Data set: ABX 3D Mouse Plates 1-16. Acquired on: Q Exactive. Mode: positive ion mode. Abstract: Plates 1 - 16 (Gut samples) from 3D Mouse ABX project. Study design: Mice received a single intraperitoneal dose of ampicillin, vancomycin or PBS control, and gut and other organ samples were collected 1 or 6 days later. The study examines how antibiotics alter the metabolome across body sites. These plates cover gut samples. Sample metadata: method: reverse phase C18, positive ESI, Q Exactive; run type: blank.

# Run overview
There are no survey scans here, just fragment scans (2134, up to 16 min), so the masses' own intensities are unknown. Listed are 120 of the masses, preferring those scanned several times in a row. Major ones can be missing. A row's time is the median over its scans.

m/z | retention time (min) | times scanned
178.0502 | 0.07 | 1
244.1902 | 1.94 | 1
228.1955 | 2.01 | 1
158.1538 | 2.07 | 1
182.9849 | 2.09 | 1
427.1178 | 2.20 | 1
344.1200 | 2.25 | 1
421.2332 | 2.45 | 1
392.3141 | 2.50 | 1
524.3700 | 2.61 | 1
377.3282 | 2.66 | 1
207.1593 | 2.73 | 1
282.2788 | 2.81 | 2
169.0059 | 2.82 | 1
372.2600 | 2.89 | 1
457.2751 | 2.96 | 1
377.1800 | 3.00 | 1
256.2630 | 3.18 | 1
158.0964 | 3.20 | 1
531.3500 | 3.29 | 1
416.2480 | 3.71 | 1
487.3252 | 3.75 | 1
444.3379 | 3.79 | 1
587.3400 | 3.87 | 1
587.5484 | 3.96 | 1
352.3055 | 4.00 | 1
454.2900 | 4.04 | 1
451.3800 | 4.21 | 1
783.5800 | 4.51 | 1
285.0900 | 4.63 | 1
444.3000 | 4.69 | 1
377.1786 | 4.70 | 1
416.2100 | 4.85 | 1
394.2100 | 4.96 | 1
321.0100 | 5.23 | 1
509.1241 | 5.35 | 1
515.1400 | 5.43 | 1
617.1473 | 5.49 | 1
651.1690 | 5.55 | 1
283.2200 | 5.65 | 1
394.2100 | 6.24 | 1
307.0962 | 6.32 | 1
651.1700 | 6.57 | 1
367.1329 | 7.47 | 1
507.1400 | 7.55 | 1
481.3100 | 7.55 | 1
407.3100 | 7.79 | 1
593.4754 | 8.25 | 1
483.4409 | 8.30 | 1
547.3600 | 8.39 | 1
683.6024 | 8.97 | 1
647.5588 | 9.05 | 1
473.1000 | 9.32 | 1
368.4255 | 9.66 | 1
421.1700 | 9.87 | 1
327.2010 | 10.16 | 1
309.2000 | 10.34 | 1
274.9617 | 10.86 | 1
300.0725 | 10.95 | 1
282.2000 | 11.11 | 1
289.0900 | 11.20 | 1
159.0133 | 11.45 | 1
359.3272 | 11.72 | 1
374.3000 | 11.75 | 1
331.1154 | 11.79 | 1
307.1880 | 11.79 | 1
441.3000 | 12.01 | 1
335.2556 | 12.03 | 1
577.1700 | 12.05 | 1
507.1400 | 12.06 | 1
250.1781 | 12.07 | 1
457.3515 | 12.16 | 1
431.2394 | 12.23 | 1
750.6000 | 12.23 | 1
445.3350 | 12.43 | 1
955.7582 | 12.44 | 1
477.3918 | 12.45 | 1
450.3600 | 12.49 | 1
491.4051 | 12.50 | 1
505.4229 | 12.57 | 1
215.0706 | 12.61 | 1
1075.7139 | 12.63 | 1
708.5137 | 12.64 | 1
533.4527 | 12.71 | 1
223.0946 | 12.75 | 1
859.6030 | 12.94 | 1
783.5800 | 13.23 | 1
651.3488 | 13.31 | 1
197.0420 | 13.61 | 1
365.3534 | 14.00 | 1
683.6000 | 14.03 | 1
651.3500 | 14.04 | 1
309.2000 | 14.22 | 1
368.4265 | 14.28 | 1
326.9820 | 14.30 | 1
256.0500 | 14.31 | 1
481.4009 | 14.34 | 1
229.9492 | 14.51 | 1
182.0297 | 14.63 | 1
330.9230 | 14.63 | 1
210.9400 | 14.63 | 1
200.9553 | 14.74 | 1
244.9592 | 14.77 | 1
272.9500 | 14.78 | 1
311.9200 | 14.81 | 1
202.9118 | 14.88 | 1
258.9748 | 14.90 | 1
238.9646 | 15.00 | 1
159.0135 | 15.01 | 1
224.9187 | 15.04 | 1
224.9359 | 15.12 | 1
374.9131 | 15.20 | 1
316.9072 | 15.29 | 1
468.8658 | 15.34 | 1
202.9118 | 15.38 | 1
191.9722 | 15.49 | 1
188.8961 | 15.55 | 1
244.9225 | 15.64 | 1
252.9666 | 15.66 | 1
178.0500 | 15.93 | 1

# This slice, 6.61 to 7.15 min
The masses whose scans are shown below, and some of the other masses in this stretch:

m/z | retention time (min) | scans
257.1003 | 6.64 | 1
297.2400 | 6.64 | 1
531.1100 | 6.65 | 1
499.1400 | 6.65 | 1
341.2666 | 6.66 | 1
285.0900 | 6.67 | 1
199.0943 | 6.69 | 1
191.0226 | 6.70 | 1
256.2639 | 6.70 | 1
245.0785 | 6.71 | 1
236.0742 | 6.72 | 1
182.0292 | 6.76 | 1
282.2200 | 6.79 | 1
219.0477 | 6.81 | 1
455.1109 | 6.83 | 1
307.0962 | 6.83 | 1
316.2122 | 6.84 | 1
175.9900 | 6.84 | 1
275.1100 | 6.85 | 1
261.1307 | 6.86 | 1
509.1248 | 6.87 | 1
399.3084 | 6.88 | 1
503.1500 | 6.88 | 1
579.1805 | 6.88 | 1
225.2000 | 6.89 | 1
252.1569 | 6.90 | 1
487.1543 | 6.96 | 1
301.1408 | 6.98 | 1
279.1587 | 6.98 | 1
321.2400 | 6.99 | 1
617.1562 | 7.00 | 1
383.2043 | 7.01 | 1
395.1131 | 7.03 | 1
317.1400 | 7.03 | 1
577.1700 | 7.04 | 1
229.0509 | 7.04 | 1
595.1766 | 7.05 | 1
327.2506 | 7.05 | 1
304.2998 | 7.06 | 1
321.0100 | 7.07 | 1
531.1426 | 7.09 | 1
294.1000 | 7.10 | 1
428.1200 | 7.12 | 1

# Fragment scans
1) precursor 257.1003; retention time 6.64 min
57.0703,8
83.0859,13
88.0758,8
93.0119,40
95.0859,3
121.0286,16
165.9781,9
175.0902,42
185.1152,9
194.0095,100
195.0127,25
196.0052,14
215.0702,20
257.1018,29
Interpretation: Small ions: 88.0758 C4H10NO+, 83.0859 C6H11+, 57.0703 C4H9+. Formula: undetermined. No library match.

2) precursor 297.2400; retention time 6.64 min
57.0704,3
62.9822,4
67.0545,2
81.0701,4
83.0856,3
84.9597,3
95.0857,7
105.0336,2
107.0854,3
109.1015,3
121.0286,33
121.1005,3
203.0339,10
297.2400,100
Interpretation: Small ions: 95.0857 C7H11+, 83.0856 C6H11+, 81.0701 C6H9+, 67.0545 C5H7+, 57.0704 C4H9+. Formula: undetermined. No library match.

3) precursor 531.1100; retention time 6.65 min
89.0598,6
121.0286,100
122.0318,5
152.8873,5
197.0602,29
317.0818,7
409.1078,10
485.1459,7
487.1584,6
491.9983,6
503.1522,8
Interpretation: Small ions: 89.0598 C4H9O2+. Ranked ion formulas (unconfirmed): C20H23N2O15+, score 0.26; C21H27N2O10S2+, score 0.09. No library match.

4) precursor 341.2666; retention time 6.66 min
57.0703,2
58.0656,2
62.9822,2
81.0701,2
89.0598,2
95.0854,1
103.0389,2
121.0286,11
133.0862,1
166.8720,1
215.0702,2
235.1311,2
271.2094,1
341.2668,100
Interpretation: Small ions: 103.0389 C4H7O3+, 95.0854 C7H11+, 89.0598 C4H9O2+, 81.0701 C6H9+, 58.0656 C3H8N+, 57.0703 C4H9+. Formula: undetermined. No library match.

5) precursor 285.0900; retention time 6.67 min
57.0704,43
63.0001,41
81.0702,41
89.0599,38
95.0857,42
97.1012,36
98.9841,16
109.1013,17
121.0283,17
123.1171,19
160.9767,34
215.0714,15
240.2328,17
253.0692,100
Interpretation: Small ions: 123.1171 C9H15+, 109.1013 C8H13+, 97.1012 C7H13+, 95.0857 C7H11+, 89.0599 C4H9O2+, 81.0702 C6H9+, 57.0704 C4H9+. Formula: undetermined. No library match.

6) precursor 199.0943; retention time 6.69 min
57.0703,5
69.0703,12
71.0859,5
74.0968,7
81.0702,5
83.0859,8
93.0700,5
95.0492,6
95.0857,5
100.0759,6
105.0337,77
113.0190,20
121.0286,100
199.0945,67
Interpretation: Small ions: 83.0859 C6H11+, 71.0859 C5H11+, 69.0703 C5H9+, 57.0703 C4H9+. Formula: undetermined. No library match.

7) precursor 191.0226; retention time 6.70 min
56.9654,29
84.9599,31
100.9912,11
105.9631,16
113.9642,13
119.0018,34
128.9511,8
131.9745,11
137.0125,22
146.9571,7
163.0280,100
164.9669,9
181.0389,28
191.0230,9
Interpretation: Likely calcium adduct ion: CaC5H11O5+.

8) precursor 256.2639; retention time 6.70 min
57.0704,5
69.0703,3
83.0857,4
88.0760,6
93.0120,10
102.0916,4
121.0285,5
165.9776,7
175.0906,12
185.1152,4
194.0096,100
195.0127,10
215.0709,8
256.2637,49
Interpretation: Best ion formula, uncertain: C16H34NO+. Some main peaks are unassigned, so the spectrum may be mixed.

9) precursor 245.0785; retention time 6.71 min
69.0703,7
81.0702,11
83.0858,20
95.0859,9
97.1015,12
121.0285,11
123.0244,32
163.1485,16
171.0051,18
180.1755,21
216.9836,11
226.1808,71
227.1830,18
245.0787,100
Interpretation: Small ions: 95.0859 C7H11+, 83.0858 C6H11+, 81.0702 C6H9+, 69.0703 C5H9+. Formula: undetermined. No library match.

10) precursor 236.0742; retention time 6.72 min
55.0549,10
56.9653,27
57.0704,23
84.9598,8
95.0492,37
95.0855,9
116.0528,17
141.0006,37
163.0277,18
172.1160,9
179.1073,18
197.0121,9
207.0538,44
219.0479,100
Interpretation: [M+NH4]+ of C12H10O2S; a weak lead is Diphenylsulfone, O=S(=O)(c1ccccc1)c1ccccc1 or something close to it.
Peaks: 219.0479 C12H11O2S+ (NH3 lost); 141.0006 C6H5O2S+ (C6H9N lost); 95.0855 C7H11+; 95.0492 C6H7O+; 57.0704 C4H9+; 55.0549 C4H7+
Chance of each structure for C12H10O2S [M+NH4]+: Diphenylsulfone, O=S(=O)(c1ccccc1)c1ccccc1, p=15%; none of these, p=85%

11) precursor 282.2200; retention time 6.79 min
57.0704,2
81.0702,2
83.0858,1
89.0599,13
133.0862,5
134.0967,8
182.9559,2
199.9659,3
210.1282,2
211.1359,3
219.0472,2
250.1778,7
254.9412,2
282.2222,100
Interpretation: Small ions: 134.0967 C9H12N+, 83.0858 C6H11+, 81.0702 C6H9+, 57.0704 C4H9+. Formula: undetermined. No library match.

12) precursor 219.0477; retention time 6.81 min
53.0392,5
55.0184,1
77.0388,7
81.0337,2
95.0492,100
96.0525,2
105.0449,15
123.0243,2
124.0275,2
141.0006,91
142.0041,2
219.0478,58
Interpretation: [M+H]+ of C12H10O2S, probably Diphenylsulfone, O=S(=O)(c1ccccc1)c1ccccc1. Class: Benzene and substituted derivatives.
Peaks: 219.0478 C12H11O2S+ precursor; 141.0006 C6H5O2S+ (C6H6 lost); 95.0492 C6H7O+; 77.0388 C6H5+ phenyl; 53.0392 C4H5+
Chance of each structure for C12H10O2S [M+H]+: Diphenylsulfone, O=S(=O)(c1ccccc1)c1ccccc1, p=90%; none of these, p=10%

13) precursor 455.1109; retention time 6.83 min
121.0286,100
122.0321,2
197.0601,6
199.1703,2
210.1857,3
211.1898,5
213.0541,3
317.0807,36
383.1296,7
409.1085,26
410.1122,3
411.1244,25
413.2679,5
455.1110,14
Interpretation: Best ion formula, uncertain: C27H19O7+.
Peaks: 455.1110 C27H19O7+ precursor; 411.1244 C26H19O5+ (CO2 lost); 409.1085 C26H17O5+ (CH2O2 lost); 383.1296 C25H19O4+ (C2O3 lost); 317.0807 C20H13O4+; 197.0601 C13H9O2+

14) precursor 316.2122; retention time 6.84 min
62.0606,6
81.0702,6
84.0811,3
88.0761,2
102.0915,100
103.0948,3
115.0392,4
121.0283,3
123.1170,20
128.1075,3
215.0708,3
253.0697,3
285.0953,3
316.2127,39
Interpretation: Likely formula C16H29NO5 ([M+H]+, ion C16H30NO5+). Class: Fatty Acyls.
Peaks: 316.2127 C16H30NO5+ precursor; 123.1170 C9H15+; 115.0392 C5H7O3+; 102.0915 C5H12NO+; 81.0702 C6H9+; 62.0606 C2H8NO+
Chance of each structure for C16H29NO5 [M+H]+: COC(=O)CCC(=O)OCCN1C(C)(C)CC(O)CC1(C)C, p=11%; CC1(C)CC(OC(=O)CCCC(=O)O)CC(C)(C)N1CCO (in silico), p=3%; COC(=O)CCC(=O)OC1CC(C)(C)N(CCO)C(C)(C)C1 (in silico), p=3%; none of these, p=83%

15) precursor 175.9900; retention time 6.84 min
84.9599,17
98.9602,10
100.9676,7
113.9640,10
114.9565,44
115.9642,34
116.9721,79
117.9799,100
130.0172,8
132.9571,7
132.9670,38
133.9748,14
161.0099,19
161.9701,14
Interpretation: Likely inorganic or metal-containing ion.

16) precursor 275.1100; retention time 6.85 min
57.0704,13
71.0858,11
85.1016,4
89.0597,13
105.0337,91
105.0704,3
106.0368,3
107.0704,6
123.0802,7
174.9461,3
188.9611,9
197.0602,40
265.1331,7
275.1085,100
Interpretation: Small ions: 107.0704 C4H11O3+, 89.0597 C4H9O2+, 71.0858 C5H11+, 57.0704 C4H9+. Ranked ion formulas (unconfirmed): C16H19O2S+, score 0.48. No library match.

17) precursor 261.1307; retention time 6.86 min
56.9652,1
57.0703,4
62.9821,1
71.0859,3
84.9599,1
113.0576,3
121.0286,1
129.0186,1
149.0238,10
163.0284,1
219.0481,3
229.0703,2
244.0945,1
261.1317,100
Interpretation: Small ions: 71.0859 C5H11+, 57.0703 C4H9+. Formula: undetermined. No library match.

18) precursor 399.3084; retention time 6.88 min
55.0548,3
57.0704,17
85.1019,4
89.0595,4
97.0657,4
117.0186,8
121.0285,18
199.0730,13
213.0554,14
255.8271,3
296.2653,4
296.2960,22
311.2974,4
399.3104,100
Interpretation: Small ions: 97.0657 C6H9O+, 89.0595 C4H9O2+, 85.1019 C6H13+, 57.0704 C4H9+, 55.0548 C4H7+. Formula: undetermined. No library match.

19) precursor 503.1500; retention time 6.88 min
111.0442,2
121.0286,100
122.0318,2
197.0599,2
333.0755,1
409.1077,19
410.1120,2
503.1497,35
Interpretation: Likely formula C32H22O6 ([M+H]+, ion C32H23O6+). Class: Benzene and substituted derivatives.
Peaks: 503.1497 C32H23O6+ precursor; 409.1077 C26H17O5+ (C6H6O lost)

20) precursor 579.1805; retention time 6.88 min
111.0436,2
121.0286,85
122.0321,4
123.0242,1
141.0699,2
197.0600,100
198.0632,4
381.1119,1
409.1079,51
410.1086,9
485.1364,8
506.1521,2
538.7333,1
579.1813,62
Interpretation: Best ion formula, uncertain: C38H27O6+.
Peaks: 579.1813 C38H27O6+ precursor; 485.1364 C32H21O5+ (C6H6O lost); 409.1079 C26H17O5+; 197.0600 C13H9O2+

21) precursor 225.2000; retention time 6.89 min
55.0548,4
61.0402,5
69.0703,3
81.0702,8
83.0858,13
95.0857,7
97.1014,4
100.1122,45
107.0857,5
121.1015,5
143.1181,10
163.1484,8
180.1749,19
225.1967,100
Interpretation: Formula: undetermined. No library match.

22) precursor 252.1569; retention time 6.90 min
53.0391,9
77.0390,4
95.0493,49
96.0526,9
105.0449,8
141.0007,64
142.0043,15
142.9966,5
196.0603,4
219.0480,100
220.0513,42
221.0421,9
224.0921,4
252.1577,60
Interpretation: Small ions: 53.0391 C4H5+. Formula: undetermined. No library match.

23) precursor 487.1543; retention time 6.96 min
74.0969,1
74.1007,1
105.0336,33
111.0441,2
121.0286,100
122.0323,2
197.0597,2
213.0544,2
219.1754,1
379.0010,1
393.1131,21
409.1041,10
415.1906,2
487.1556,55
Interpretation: Best ion formula, uncertain: C32H23O5+.
Peaks: 487.1556 C32H23O5+ precursor; 393.1131 C26H17O4+ (C6H6O lost); 105.0336 C7H5O+

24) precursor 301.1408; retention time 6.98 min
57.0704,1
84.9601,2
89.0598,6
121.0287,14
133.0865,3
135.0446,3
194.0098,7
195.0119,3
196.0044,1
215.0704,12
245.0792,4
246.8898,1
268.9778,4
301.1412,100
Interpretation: Likely formula C16H22O4 ([M+Na]+, ion C16H22NaO4+).
Peaks: 301.1412 C16H22NaO4+ precursor; 245.0792 C12H14NaO4+ (C4H8 lost); 135.0446 C8H7O2+; 57.0704 C4H9+
Chance of each structure for C16H22O4 [M+Na]+: Dibutyl phthalate, CCCCOC(=O)c1ccccc1C(=O)OCCCC, p=22%; Diisobutyl phthalate, CC(C)COC(=O)c1ccccc1C(=O)OCC(C)C, p=4%; none of these, p=74%

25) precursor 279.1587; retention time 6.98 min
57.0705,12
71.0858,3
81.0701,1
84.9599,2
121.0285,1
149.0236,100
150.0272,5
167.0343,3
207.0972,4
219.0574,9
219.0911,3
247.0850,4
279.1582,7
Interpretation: Likely formula C16H22O4 ([M+H]+, ion C16H23O4+). Class: Benzene and substituted derivatives.
Peaks: 279.1582 C16H23O4+ precursor; 149.0236 C8H5O3+; 57.0705 C4H9+

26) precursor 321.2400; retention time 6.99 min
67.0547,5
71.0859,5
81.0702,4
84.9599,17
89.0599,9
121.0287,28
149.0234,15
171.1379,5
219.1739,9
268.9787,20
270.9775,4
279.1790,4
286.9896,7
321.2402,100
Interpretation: Best ion formula, uncertain: C18H34NaO3+. This spectrum alone may not be enough to confirm it.

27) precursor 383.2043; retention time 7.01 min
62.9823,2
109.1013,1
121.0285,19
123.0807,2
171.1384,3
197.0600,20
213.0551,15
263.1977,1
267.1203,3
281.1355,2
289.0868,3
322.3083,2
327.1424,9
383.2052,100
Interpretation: The ion is C18H32NaO7+.

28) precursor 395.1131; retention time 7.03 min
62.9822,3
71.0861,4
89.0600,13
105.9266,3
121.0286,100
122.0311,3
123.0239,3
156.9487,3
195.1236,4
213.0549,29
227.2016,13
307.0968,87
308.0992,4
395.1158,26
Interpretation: Ranked ion formulas (unconfirmed): C22H19O7+, score 0.64. Under C22H19O7+: fragments: 307.0968 C19H15O4+, 213.0549 C13H9O3+, 89.0600 C4H9O2+. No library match.

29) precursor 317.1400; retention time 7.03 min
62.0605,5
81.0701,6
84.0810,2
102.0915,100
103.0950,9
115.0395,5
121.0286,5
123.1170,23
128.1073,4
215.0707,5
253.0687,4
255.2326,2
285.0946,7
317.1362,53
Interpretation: Small ions: 123.1170 C9H15+, 81.0701 C6H9+, 62.0605 C2H8NO+. Formula: undetermined. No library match.

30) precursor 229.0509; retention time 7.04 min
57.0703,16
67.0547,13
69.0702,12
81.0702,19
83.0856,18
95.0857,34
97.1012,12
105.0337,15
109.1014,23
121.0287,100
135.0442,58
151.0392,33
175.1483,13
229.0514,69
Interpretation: Formula: undetermined. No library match.

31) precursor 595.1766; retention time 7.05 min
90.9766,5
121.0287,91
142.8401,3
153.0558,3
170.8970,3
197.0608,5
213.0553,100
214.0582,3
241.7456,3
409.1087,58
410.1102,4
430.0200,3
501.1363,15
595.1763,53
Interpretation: Best ion formula, uncertain: C38H27O7+.
Peaks: 595.1763 C38H27O7+ precursor; 501.1363 C32H21O6+ (C6H6O lost); 409.1087 C26H17O5+; 213.0553 C13H9O3+; 197.0608 C13H9O2+

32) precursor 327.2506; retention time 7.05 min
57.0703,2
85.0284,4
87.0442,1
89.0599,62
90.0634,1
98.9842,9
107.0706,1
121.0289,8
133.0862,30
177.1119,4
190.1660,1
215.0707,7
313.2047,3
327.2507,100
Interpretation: Best ion formula, uncertain: C17H36NaO4+.
Peaks: 327.2507 C17H36NaO4+ precursor; 85.0284 C4H5O2+

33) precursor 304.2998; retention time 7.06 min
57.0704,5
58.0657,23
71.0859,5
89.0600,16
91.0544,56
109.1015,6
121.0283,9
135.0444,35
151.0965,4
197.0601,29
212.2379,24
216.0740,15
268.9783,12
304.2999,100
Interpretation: The ion is C21H38N+.

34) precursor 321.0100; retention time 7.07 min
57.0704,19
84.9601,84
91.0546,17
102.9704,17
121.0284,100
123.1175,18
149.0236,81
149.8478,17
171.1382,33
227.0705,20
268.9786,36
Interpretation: Small ions: 91.0546 C7H7+, 57.0704 C4H9+. Formula: undetermined. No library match.

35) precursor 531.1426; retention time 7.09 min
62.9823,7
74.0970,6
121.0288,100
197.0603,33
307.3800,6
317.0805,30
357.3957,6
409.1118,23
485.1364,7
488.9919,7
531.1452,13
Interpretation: Small ions: 74.0970 C4H12N+. Ranked ion formulas (unconfirmed): C25H27N2O9S+, score 0.13; C19H28N2NaO14+, score 0.10. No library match.

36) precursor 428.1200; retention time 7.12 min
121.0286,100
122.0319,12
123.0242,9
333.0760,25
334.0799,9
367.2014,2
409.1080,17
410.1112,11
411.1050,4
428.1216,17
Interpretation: Precursor loses H2O to 410.1112. Formula: undetermined. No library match.

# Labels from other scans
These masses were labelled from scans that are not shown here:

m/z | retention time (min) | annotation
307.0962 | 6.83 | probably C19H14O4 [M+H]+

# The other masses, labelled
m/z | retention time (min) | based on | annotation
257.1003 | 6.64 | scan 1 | unlabelled
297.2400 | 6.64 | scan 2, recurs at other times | unlabelled (perhaps background, or a peak's tail)
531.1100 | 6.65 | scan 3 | unlabelled
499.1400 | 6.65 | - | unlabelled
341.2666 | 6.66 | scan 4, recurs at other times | unlabelled (perhaps background, or a peak's tail)
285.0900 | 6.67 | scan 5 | unlabelled
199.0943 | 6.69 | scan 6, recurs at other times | unlabelled (perhaps background, or a peak's tail)
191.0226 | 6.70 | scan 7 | probably a calcium adduct ion
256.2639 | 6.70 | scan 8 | tentatively C16H34NO+ (the spectrum may be mixed)
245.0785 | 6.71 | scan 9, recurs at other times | unlabelled (perhaps background, or a peak's tail)
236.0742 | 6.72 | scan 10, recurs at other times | tentatively Diphenylsulfone or an isomer, C12H10O2S [M+NH4]+, usually a lab contaminant (perhaps background, or a peak's tail)
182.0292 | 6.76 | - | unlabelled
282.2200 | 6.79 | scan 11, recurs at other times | unlabelled (perhaps background, or a peak's tail)
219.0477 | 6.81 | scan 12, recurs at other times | likely Diphenylsulfone, C12H10O2S [M+H]+, usually a lab contaminant (perhaps background, or a peak's tail)
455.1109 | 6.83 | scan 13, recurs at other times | tentatively C27H19O7+ (perhaps background, or a peak's tail)
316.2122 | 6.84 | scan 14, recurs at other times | probably C16H29NO5 [M+H]+ (perhaps background, or a peak's tail)
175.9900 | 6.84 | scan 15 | probably an inorganic or metal-containing ion
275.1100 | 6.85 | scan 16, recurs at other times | unlabelled (perhaps background, or a peak's tail)
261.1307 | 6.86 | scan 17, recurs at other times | unlabelled (perhaps background, or a peak's tail)
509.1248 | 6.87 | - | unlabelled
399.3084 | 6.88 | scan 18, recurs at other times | unlabelled (perhaps background, or a peak's tail)
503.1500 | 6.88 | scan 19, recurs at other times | probably C32H22O6 [M+H]+ (perhaps background, or a peak's tail)
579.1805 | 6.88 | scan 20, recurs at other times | tentatively C38H27O6+ (perhaps background, or a peak's tail)
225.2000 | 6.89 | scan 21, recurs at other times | unlabelled (perhaps background, or a peak's tail)
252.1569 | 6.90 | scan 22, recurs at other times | unlabelled (perhaps background, or a peak's tail)
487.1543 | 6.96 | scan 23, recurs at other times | tentatively C32H23O5+ (perhaps background, or a peak's tail)
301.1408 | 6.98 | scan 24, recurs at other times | probably C16H22O4 [M+Na]+ (perhaps background, or a peak's tail)
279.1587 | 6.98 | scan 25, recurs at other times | probably C16H22O4 [M+H]+ (perhaps background, or a peak's tail)
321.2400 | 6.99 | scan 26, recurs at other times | tentatively C18H34NaO3+ (perhaps background, or a peak's tail)
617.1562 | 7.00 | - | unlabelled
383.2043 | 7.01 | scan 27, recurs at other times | probably C18H32NaO7+ (perhaps background, or a peak's tail)
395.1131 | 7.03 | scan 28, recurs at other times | unlabelled (perhaps background, or a peak's tail)
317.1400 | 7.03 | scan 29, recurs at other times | unlabelled (perhaps background, or a peak's tail)
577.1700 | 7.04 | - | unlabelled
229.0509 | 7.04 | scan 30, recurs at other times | unlabelled (perhaps background, or a peak's tail)
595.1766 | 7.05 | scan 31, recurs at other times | tentatively C38H27O7+ (perhaps background, or a peak's tail)
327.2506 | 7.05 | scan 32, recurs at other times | tentatively C17H36NaO4+ (perhaps background, or a peak's tail)
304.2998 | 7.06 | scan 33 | probably C21H38N+
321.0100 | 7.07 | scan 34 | unlabelled
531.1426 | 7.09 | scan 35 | unlabelled
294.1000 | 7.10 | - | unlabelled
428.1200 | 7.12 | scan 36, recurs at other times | unlabelled (perhaps background, or a peak's tail)